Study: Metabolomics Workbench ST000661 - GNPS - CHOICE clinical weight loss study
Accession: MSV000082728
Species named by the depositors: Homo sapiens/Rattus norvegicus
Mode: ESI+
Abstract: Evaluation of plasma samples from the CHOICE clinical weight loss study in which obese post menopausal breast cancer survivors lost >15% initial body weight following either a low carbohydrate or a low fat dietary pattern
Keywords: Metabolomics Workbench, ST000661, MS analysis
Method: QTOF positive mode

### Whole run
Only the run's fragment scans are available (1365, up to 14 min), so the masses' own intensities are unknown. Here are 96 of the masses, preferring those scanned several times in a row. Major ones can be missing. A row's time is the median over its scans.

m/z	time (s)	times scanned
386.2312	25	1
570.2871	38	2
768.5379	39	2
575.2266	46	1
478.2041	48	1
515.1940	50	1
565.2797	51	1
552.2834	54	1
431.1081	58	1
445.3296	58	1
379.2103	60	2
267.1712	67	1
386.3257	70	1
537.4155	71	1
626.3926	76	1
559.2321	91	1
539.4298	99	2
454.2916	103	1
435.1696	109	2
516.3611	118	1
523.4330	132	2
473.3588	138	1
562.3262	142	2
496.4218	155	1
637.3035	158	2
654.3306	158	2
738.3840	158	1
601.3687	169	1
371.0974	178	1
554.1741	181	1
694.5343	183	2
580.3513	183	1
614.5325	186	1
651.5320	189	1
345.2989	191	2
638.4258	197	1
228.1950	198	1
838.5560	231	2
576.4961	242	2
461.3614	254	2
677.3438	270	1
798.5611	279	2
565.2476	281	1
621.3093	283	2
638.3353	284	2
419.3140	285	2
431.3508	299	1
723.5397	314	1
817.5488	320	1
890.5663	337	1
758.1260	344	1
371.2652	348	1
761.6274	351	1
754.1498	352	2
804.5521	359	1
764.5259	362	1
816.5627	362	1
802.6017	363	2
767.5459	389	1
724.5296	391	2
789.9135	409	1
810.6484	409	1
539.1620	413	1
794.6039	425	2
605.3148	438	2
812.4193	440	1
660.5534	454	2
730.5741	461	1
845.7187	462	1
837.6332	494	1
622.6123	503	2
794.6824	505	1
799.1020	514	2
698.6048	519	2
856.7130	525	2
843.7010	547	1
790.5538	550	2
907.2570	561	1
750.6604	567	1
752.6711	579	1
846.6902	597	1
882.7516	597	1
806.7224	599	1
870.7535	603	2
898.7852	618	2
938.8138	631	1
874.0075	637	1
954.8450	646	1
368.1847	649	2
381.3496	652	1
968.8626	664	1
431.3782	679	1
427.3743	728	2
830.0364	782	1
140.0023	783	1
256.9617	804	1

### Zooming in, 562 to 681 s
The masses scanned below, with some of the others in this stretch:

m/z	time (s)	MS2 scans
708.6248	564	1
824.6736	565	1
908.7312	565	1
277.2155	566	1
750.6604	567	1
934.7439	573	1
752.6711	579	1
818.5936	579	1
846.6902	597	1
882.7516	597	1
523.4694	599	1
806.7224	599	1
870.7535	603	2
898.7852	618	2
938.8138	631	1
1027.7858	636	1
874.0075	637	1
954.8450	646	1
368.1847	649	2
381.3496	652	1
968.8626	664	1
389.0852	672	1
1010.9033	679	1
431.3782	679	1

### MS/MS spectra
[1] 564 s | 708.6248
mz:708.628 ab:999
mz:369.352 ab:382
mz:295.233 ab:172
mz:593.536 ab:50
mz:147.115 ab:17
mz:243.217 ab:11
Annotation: Tentative composition C47H82NO3+.
Peak assignments: 708.628 C47H82NO3+ (precursor); 369.352 C27H45+

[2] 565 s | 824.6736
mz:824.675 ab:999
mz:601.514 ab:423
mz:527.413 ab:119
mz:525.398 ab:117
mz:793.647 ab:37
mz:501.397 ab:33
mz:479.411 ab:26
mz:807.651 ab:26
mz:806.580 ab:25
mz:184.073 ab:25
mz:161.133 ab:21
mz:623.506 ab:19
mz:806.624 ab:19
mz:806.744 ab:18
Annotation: Tentative composition C50H91NNaO6+. Another ion of the same compound would help confirm this.
Peak assignments: 824.675 C50H91NNaO6+ (precursor); 807.651 C50H88NaO6+ loss of NH3; 601.514 C37H70NaO4+; 527.413 C34H55O4+; 501.397 C32H53O4+; 479.411 C30H55O4+; 161.133 C12H17+

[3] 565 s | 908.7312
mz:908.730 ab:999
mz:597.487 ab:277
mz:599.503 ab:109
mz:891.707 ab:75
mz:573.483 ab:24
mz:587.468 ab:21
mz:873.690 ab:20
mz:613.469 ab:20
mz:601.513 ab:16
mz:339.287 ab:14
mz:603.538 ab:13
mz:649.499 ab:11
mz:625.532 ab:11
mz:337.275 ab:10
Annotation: Ion C57H98NO7+, likely [M+NH4]+ of C57H94O7; structure open. Class: Glycerolipids.
Peak assignments: 908.730 C57H98NO7+ (precursor); 891.707 C57H95O7+ loss of NH3; 603.538 C39H71O4+; 599.503 C39H67O4+; 597.487 C39H65O4+; 587.468 C37H63O5+

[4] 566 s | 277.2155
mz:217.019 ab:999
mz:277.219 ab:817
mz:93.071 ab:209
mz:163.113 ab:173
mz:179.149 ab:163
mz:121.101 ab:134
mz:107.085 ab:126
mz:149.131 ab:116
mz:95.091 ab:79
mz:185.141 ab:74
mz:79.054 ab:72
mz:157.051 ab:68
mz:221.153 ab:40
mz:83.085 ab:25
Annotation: Low-mass fragments fit 121.101 C9H13+, 107.085 C8H11+, 79.054 C6H7+.

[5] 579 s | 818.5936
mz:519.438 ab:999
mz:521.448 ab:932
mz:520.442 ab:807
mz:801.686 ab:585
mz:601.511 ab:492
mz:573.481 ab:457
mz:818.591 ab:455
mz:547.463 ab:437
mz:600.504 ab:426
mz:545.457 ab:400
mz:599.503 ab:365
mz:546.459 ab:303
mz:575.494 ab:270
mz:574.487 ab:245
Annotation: Tentative composition C44H85NO10P+. This scan alone may not settle the call.
Peak assignments: 818.591 C44H85NO10P+ (precursor); 545.457 C35H61O4+

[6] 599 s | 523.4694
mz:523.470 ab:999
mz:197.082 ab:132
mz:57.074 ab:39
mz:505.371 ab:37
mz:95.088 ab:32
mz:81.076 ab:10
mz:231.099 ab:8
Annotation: Tentative formulas, best first: C33H63O4+ 0.10.

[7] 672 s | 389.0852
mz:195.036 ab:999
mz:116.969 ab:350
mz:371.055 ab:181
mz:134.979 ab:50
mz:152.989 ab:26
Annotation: Ion C18H15F2N4O2S+, likely [M+H]+ of C18H14F2N4O2S; structure open.
Candidates for C18H14F2N4O2S [M+H]+, with the chance of each: CCOc1ccc2nc(NC(=O)c3ccc4nc(C(F)F)[nH]c4c3)sc2c1 43%; not listed 57%
Peak assignments: 371.055 C18H11F2N3O2S+•; 116.969 C3FNOS+•

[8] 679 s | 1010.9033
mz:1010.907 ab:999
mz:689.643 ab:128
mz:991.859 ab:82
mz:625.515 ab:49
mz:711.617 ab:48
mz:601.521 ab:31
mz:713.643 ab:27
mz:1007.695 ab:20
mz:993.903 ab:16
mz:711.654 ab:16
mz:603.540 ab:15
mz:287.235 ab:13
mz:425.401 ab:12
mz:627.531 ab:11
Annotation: Tentative composition C65H120NO6+. This scan alone may not settle the call.
Peak assignments: 1010.907 C65H120NO6+ (precursor); 713.643 C47H85O4+; 711.617 C46H81NO4+•; 689.643 C45H85O4+; 601.521 C39H69O4+; 425.401 C27H53O3+

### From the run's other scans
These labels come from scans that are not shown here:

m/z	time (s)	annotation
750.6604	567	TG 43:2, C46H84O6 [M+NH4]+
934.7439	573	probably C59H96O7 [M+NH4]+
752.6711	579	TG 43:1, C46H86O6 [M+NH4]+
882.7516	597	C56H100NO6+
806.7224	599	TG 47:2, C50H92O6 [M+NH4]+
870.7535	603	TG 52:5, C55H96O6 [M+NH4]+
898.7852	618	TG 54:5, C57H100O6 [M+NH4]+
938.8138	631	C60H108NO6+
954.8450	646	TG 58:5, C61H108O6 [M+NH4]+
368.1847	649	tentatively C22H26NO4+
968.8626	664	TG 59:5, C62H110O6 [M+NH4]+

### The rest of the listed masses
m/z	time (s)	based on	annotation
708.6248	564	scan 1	tentatively C47H82NO3+
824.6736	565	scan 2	tentatively C50H91NNaO6+
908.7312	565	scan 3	probably C57H94O7 [M+NH4]+
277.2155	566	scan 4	unknown
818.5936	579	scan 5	tentatively C44H85NO10P+
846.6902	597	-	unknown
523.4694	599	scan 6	unknown
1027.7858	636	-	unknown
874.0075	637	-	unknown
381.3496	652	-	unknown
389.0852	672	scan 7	probably C18H14F2N4O2S [M+H]+
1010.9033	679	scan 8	tentatively C65H120NO6+
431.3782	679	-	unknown